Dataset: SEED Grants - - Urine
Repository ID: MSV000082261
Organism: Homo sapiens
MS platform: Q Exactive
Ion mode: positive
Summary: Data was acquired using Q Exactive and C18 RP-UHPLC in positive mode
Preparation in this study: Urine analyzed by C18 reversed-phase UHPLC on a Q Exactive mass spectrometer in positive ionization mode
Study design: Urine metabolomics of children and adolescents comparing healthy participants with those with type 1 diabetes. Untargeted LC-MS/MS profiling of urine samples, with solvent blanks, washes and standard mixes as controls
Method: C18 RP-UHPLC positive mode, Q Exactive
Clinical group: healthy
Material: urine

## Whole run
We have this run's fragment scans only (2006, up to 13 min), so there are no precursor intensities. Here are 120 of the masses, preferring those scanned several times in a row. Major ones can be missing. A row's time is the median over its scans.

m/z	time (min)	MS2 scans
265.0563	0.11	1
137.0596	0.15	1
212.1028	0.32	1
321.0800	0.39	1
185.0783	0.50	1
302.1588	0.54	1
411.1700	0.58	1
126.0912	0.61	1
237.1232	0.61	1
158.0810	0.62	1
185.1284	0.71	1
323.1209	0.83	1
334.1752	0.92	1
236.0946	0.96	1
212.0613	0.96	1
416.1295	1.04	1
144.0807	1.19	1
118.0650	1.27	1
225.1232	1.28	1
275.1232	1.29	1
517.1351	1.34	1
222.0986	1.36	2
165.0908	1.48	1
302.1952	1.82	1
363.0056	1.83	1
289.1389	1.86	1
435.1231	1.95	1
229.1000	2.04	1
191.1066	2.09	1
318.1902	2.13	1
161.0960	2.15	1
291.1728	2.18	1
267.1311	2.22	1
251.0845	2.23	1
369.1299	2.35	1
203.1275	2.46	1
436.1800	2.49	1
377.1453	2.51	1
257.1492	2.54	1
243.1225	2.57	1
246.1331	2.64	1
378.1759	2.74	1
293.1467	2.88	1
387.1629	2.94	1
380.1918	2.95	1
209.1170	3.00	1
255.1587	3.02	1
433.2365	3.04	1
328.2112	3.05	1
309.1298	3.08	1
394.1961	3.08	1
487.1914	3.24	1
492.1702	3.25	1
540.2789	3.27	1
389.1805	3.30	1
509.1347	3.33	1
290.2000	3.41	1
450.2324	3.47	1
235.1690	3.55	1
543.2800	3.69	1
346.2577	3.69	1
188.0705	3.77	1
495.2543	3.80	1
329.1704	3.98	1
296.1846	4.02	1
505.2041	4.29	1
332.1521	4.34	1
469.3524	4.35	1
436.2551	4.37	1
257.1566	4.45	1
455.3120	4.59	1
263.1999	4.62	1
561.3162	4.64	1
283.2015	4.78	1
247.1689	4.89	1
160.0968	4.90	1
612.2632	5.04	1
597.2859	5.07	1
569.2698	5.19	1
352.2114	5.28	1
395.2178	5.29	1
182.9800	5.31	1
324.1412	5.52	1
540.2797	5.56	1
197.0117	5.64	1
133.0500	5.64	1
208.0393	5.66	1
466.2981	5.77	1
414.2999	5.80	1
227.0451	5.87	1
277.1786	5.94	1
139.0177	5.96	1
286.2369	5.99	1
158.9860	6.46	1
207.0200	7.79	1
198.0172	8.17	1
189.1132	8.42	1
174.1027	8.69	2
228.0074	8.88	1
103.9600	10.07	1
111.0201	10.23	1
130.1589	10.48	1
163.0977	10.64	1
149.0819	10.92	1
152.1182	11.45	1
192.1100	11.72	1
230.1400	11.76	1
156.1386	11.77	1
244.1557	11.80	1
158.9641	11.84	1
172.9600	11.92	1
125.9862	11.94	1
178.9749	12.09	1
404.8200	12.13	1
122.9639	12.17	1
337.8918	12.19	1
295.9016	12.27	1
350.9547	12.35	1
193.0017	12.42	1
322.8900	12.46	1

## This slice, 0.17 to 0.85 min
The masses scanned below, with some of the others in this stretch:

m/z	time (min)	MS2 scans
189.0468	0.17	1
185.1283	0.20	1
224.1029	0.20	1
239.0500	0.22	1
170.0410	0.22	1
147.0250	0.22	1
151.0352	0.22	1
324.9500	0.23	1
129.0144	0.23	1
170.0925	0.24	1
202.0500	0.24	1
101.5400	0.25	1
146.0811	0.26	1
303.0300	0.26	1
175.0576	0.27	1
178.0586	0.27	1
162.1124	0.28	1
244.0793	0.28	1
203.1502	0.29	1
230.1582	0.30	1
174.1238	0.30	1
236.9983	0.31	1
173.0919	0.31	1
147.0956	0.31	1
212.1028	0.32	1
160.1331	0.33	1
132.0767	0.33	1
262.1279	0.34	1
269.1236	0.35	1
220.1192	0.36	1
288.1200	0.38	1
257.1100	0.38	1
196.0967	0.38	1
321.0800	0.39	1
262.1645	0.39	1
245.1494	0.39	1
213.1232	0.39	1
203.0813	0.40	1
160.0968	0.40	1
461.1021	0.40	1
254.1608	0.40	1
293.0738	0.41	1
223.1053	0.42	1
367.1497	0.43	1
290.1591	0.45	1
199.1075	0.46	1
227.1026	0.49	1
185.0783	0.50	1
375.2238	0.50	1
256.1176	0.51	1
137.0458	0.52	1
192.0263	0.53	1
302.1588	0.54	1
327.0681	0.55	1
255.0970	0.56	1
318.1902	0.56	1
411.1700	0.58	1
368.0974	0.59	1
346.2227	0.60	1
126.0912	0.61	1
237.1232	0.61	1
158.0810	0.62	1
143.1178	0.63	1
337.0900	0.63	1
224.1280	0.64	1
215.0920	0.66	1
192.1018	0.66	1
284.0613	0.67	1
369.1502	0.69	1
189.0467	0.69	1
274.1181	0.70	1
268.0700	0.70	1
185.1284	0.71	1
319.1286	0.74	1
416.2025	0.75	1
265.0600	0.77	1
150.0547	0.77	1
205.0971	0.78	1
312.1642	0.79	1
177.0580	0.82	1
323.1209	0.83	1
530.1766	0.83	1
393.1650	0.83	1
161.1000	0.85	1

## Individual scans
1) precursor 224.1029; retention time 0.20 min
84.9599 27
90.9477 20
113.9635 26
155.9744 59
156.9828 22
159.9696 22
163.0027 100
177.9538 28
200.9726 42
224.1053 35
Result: Ion formula probably C10H14N3O3+. This ion alone may not settle the call. Some main peaks are unassigned, so the spectrum may be mixed.

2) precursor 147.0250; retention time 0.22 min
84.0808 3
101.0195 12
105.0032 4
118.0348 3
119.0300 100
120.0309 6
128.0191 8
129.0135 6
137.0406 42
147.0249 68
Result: Likely magnesium adduct ion: MgC2H7N2O4+. (p = 0.55)

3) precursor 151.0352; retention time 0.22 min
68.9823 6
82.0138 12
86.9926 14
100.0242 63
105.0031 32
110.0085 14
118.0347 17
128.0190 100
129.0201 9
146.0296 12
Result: Likely magnesium adduct ion: MgC5H7N2O2+. (p = 0.79)

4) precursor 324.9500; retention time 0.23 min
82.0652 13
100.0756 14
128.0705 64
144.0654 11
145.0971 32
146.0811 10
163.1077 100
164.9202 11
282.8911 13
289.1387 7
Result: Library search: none. Formula: undetermined. By mass alone: 100.0756 C5H10NO+, 82.0652 C5H8N+.

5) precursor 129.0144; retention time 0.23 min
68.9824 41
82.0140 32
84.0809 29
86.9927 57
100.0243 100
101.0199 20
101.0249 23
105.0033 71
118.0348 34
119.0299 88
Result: Likely magnesium adduct ion: MgC2H5N2O3+. (p = 0.80)

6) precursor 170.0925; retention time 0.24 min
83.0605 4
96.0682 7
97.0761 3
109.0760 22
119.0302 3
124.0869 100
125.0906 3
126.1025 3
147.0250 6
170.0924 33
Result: Likely 1-Methyl-L-histidine, Cn1cnc(CC(N)C(=O)O)c1 (C7H11N3O2, [M+H]+). (p = 0.78).
Annotated peaks: 109.0760 C6H9N2+ (CH3NO2 lost) | 124.0869 C6H10N3+ (CH2O2 lost) | 170.0924 precursor
Possible structures for C7H11N3O2 [M+H]+ (probability): 1-Methyl-L-histidine, Cn1cnc(CC(N)C(=O)O)c1: 78% | 3-methylhistidine, Cn1cncc1CC(N)C(=O)O: 4% | not listed: 18%

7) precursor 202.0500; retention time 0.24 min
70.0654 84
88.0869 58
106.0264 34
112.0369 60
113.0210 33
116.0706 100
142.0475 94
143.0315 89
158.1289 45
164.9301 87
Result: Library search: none. Formula: undetermined.

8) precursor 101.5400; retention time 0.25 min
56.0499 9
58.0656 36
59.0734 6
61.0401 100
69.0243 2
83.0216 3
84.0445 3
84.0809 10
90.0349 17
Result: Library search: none. Formula: undetermined.

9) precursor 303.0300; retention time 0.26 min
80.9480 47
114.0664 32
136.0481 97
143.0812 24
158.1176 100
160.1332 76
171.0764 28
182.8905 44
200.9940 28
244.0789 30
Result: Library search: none. Formula: undetermined.

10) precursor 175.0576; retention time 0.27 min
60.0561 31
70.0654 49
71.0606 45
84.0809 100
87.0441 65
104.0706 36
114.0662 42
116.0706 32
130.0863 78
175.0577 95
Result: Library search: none. Formula: undetermined. By mass alone: 114.0662 C4H8N3O+, 71.0606 C3H7N2+, 70.0654 C4H8N+. Possible markers: 70.0654 (proline immonium).

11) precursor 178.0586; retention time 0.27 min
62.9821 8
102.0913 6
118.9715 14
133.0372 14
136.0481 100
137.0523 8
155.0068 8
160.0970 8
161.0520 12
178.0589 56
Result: Likely histidine, NC(Cc1c[nH]cn1)C(=O)O (C6H9N3O2, [M+Na]+). (p = 0.79). Likely class: Carboxylic acids and derivatives.
Annotated peaks: 133.0372 C5H6N2NaO+ (CH3NO lost) | 136.0481 C4H7N3NaO+ (C2H2O lost) | 178.0589 precursor
Possible structures for C6H9N3O2 [M+Na]+ (probability): histidine, NC(Cc1c[nH]cn1)C(=O)O: 79% | NC(Cc1cn2n1C2)C(=O)O: 3% | not listed: 18%

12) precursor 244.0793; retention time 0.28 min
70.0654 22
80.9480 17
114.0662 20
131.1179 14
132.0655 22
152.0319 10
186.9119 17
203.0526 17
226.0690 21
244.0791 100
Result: Ion C8H15NNaO6+, likely [M+Na]+ of C8H15NO6; structure open.

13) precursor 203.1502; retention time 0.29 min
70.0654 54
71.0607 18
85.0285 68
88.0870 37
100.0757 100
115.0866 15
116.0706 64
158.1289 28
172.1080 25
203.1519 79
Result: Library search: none. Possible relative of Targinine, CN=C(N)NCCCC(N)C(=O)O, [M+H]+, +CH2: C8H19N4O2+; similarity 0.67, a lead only. Ranked ion formulas (unconfirmed): C8H19N4O2+, score 0.60. If right, neutral C8H18N4O2, [M+H]+. Under C8H19N4O2+: assigned ions: 172.1080 C7H14N3O2+, 158.1289 C7H16N3O+, 116.0706 C5H10NO2+, 115.0866 C5H11N2O+, 100.0757 C5H10NO+, 88.0870 C3H10N3+, 85.0285 C4H5O2+, 71.0607 C3H7N2+, 70.0654 C4H8N+. Neutral losses: CH5N to 172.1080, CH3NO to 158.1289.

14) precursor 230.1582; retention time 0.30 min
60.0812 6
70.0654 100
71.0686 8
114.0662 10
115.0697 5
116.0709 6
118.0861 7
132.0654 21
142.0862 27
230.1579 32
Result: Ion formula C11H21N2O3+; adduct and structure open. The selected precursor is its M+1 isotope peak. (p = 0.95)

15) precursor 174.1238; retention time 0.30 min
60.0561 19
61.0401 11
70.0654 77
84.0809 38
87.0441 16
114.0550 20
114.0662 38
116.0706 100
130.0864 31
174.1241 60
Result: Ion C7H16N3O2+, likely [M+H]+ of C7H15N3O2; structure open. (p = 0.77).
Annotated peaks: 70.0654 C4H8N+ | 84.0809 C5H10N+ (C2H6N2O2 lost) | 87.0441 C4H7O2+ (C3H9N3 lost) | 114.0550 C5H8NO2+ (C2H8N2 lost) | 114.0662 C4H8N3O+ (C3H8O lost) | 116.0706 C5H10NO2+ (C2H6N2 lost) | 130.0864 C6H12NO2+ (CH4N2 lost) | 174.1241 precursor
Possible structures for C7H15N3O2 [M+H]+ (probability): NIO, CC(=N)NCCCC(N)C(=O)O: 12% | not listed: 88%

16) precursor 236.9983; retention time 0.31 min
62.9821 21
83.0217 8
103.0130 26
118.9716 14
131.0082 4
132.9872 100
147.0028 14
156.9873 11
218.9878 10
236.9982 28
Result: Reads as inorganic or metal-containing ion. A better scan would help confirm this. (p = 0.78)

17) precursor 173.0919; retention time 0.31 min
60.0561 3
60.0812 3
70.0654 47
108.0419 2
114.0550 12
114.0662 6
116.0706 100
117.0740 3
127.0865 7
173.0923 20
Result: [M+H]+ of C7H12N2O3; probably Glycyl-L-proline, NCC(=O)N1CCCC1C(=O)O or a near isomer. (p = 0.88).
Annotated peaks: 70.0654 C4H8N+ | 114.0550 C5H8NO2+ (C2H5NO lost) | 116.0706 C5H10NO2+ (C2H3NO lost) | 127.0865 C6H11N2O+ (CH2O2 lost) | 173.0923 precursor

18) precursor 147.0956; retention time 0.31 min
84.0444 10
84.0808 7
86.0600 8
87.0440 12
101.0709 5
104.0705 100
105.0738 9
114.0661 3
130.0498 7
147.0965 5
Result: Ion C5H12N3O2+, likely [M+H]+ of C5H11N3O2; structure open. The selected precursor is its M+1 isotope peak. (p = 0.92)

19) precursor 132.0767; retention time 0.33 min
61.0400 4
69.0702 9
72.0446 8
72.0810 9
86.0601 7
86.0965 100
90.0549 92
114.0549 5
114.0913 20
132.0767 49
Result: Ion formula C4H10N3O2+; adduct and structure open.

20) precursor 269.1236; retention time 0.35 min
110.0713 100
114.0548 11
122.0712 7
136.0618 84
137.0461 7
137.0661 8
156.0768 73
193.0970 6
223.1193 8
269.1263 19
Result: Tentatively N-Acetyl-L-carnosine, CC(=O)NCCC(=O)NC(Cc1cnc[nH]1)C(=O)O (C11H16N4O4, [M+H]+). (p = 0.57).
Annotated peaks: 110.0713 C5H8N3+ | 114.0548 C5H8NO2+ | 122.0712 C6H8N3+ | 137.0461 C5H5N4O+ | 156.0768 C6H10N3O2+ | 193.0970 C10H13N2O2+ (CH4N2O2 lost) | 223.1193 C10H15N4O2+ (CH2O2 lost) | 269.1263 precursor
Possible structures for C11H16N4O4 [M+H]+ (probability): N-Acetyl-L-carnosine, CC(=O)NCCC(=O)NC(Cc1cnc[nH]1)C(=O)O: 57% | not listed: 43%

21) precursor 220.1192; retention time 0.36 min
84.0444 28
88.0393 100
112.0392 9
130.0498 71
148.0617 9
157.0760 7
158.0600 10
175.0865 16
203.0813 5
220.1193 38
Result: Ion C9H18NO5+, likely [M+H]+ of C9H17NO5; structure open. (p = 0.86).
Annotated peaks: 84.0444 C4H6NO+ | 88.0393 C3H6NO2+ | 112.0392 C5H6NO2+ | 130.0498 C5H8NO3+ (C4H10O2 lost) | 220.1193 precursor

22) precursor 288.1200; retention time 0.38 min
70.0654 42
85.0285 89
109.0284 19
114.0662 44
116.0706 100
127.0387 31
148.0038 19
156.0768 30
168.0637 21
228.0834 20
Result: Tentatively Asp-Gly-Pro, NC(CC(=O)O)C(=O)NCC(=O)N1CCCC1C(=O)O or a related isomer (C11H17N3O6, [M+H]+). (p = 0.51).
Annotated peaks: 70.0654 C4H8N+ | 85.0285 C4H5O2+ | 109.0284 C6H5O2+ | 114.0662 C4H8N3O+ | 116.0706 C5H10NO2+ | 127.0387 C6H7O3+ | 156.0768 C6H10N3O2+
Possible structures for C11H17N3O6 [M+H]+ (probability): Asp-Gly-Pro, NC(CC(=O)O)C(=O)NCC(=O)N1CCCC1C(=O)O: 41% | not listed: 59%

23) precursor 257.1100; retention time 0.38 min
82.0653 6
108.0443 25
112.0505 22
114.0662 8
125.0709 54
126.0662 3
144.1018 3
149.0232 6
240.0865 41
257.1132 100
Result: Ion C11H17N2O5+, likely [M+H]+ of C11H16N2O5; structure open. (p = 0.73).
Annotated peaks: 82.0653 C5H8N+ | 108.0443 C6H6NO+ | 125.0709 C6H9N2O+ | 144.1018 C7H14NO2+ | 149.0232 C8H5O3+ | 240.0865 C11H14NO5+ (NH3 lost) | 257.1132 precursor

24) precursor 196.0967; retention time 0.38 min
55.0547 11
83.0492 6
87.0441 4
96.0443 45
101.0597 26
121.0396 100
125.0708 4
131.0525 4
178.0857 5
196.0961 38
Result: Ion C10H14NO3+, likely [M+H]+ of C10H13NO3; structure open.

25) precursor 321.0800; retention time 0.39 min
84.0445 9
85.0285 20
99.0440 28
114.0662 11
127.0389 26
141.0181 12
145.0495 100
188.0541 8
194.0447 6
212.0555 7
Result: Ion formula probably C12H17O10+. (p = 0.63).
Annotated peaks: 85.0285 C4H5O2+ | 99.0440 C5H7O2+ | 127.0389 C6H7O3+ | 141.0181 C6H5O4+ | 145.0495 C6H9O4+

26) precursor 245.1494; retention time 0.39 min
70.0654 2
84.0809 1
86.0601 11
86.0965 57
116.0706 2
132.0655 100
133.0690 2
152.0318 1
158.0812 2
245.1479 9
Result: [M+H]+ of C11H20N2O4; probably CC(C)CC(N)C(=O)N1CC(O)CC1C(=O)O or a near isomer. (p = 0.70).
Annotated peaks: 86.0601 C4H8NO+ | 86.0965 C5H12N+ | 132.0655 C5H10NO3+ | 245.1479 precursor

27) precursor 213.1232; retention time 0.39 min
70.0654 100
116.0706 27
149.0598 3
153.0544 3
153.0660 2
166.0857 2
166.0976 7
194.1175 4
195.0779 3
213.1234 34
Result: [M+H]+ of C10H16N2O3; probably Pro-Pro, O=C(O)C1CCCN1C(=O)C1CCCN1 or a near isomer. (p = 0.72). Likely class: Carboxylic acids and derivatives.
Annotated peaks: 70.0654 C4H8N+ | 116.0706 C5H10NO2+ (C5H7NO lost) | 213.1234 precursor

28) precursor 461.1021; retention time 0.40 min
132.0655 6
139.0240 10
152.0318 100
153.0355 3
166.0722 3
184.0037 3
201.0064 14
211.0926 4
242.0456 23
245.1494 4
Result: Ion formula probably C16H26N2NaO8S2+. (p = 0.89).
Annotated peaks: 132.0655 C5H10NO3+ | 152.0318 C5H7NNaO3+
Possible structures for C8H13NO4S [2M+Na]+ (probability): N-acetylalliin, C=CCS(=O)CC(NC(C)=O)C(=O)O: 22% | not listed: 78%

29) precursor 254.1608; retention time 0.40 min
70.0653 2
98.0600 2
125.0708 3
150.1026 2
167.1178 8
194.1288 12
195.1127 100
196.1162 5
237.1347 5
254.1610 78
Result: Tentatively Verpacamide A, NC(N)=NCCCC1NC(=O)C2CCCN2C1=O or a related isomer (C11H19N5O2, [M+H]+). (p = 0.60).
Annotated peaks: 167.1178 C9H15N2O+ (C2H5N3O lost) | 194.1288 C10H16N3O+ (CH4N2O lost) | 195.1127 C10H15N2O2+ (CH5N3 lost) | 237.1347 C11H17N4O2+ (NH3 lost) | 254.1610 precursor

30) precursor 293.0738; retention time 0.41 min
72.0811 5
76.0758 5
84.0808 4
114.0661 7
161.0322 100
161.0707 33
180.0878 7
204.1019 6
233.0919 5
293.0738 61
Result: Ion formula probably C11H14N2NaO6+. (p = 0.51).
Annotated peaks: 72.0811 C4H10N+ | 76.0758 C3H10NO+ | 84.0808 C5H10N+ | 161.0322 C6H6N2NaO2+ | 161.0707 C9H9N2O+ | 293.0738 precursor

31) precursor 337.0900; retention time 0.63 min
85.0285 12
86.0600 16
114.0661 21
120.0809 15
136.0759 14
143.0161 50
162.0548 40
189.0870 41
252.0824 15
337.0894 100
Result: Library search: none. Formula: undetermined. By mass alone: 136.0759 C8H10NO+, 120.0809 C8H10N+, 114.0661 C4H8N3O+, 86.0600 C4H8NO+, 85.0285 C4H5O2+. Possible markers: 136.0759 (tyrosine immonium), 120.0809 (phenylalanine immonium).

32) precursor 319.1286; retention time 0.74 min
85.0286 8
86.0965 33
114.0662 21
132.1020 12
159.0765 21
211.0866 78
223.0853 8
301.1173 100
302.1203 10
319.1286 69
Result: Ion formula probably C16H19N2O5+. (p = 0.52).
Annotated peaks: 85.0286 C4H5O2+ | 86.0965 C5H12N+ | 132.1020 C6H14NO2+ | 159.0765 C6H11N2O3+ | 211.0866 C13H11N2O+ | 301.1173 C16H17N2O4+ (H2O lost) | 319.1286 precursor

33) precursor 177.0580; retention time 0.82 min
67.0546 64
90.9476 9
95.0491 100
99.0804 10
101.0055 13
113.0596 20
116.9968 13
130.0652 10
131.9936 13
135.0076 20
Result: Ion C7H13O3S+, likely [M+H]+ of C7H12O3S; structure open. (p = 0.76).
Annotated peaks: 67.0546 C5H7+ | 95.0491 C6H7O+ | 99.0804 C6H11O+ (CH2O2S lost) | 101.0055 C4H5OS+ (C3H8O2 lost) | 113.0596 C6H9O2+ (CH4OS lost)

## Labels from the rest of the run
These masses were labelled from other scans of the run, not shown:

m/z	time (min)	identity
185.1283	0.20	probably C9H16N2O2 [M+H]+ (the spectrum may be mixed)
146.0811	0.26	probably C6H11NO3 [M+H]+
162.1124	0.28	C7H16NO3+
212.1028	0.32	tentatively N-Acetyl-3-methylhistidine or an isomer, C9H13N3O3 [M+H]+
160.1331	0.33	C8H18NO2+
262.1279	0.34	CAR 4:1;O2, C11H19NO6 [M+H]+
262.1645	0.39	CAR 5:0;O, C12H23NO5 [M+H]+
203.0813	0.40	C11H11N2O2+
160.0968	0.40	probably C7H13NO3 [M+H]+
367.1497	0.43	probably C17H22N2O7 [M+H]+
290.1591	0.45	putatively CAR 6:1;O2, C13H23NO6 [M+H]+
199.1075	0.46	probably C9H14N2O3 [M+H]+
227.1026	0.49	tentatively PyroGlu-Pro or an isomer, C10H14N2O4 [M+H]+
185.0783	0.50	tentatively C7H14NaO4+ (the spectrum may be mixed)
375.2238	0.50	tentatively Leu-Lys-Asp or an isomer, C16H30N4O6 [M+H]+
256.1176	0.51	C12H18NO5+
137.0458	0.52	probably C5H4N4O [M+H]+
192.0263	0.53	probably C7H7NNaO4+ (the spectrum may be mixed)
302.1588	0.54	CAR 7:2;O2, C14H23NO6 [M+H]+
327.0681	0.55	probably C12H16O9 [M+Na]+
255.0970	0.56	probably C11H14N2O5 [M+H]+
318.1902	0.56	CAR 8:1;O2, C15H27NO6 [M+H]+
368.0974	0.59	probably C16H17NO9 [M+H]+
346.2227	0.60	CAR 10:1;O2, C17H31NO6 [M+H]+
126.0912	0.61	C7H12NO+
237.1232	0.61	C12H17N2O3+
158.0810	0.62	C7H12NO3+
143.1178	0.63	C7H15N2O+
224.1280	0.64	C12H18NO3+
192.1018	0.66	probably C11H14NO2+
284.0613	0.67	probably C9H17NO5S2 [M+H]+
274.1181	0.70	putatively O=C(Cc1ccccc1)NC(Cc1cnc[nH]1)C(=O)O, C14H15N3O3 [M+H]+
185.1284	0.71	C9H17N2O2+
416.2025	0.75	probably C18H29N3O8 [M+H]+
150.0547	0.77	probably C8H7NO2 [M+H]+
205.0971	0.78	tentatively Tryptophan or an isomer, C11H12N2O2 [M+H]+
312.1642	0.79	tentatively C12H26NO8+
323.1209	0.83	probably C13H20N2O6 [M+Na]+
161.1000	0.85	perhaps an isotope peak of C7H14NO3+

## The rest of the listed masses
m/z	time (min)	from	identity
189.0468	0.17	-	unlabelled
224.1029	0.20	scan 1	tentatively C10H14N3O3+ (the spectrum may be mixed)
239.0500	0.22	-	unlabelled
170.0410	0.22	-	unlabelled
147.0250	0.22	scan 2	probably a magnesium adduct ion
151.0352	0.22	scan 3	probably a magnesium adduct ion
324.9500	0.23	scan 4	unlabelled
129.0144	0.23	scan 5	probably a magnesium adduct ion
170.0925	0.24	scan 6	likely 1-Methyl-L-histidine, C7H11N3O2 [M+H]+
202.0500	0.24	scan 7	unlabelled
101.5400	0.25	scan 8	unlabelled
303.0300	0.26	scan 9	unlabelled
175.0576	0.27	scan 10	unlabelled
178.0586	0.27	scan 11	likely histidine, C6H9N3O2 [M+Na]+
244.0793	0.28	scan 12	probably C8H15NO6 [M+Na]+
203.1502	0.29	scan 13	unlabelled
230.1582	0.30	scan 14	perhaps an isotope peak of C11H21N2O3+
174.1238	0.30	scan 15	probably C7H15N3O2 [M+H]+
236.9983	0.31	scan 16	probably an inorganic or metal-containing ion
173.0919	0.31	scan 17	likely Glycyl-L-proline or an isomer, C7H12N2O3 [M+H]+
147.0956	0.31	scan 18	perhaps an isotope peak of C5H12N3O2+
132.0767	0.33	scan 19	probably C4H10N3O2+
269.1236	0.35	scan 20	tentatively N-Acetyl-L-carnosine, C11H16N4O4 [M+H]+
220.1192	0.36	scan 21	probably C9H17NO5 [M+H]+
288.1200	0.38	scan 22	tentatively Asp-Gly-Pro or an isomer, C11H17N3O6 [M+H]+
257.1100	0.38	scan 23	probably C11H16N2O5 [M+H]+
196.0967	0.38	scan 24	probably C10H13NO3 [M+H]+
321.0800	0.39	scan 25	tentatively C12H17O10+
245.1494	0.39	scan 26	likely CC(C)CC(N)C(=O)N1CC(O)CC1C(=O)O or an isomer, C11H20N2O4 [M+H]+
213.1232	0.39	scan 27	likely Pro-Pro or an isomer, C10H16N2O3 [M+H]+
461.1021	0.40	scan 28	tentatively C16H26N2NaO8S2+
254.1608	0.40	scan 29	tentatively Verpacamide A or an isomer, C11H19N5O2 [M+H]+
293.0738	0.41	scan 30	tentatively C11H14N2NaO6+
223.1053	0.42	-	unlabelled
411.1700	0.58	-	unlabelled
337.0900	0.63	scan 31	unlabelled
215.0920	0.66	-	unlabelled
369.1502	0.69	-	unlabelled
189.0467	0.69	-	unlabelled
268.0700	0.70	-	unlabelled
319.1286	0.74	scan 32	tentatively C16H19N2O5+
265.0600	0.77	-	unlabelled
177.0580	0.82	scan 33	probably C7H12O3S [M+H]+
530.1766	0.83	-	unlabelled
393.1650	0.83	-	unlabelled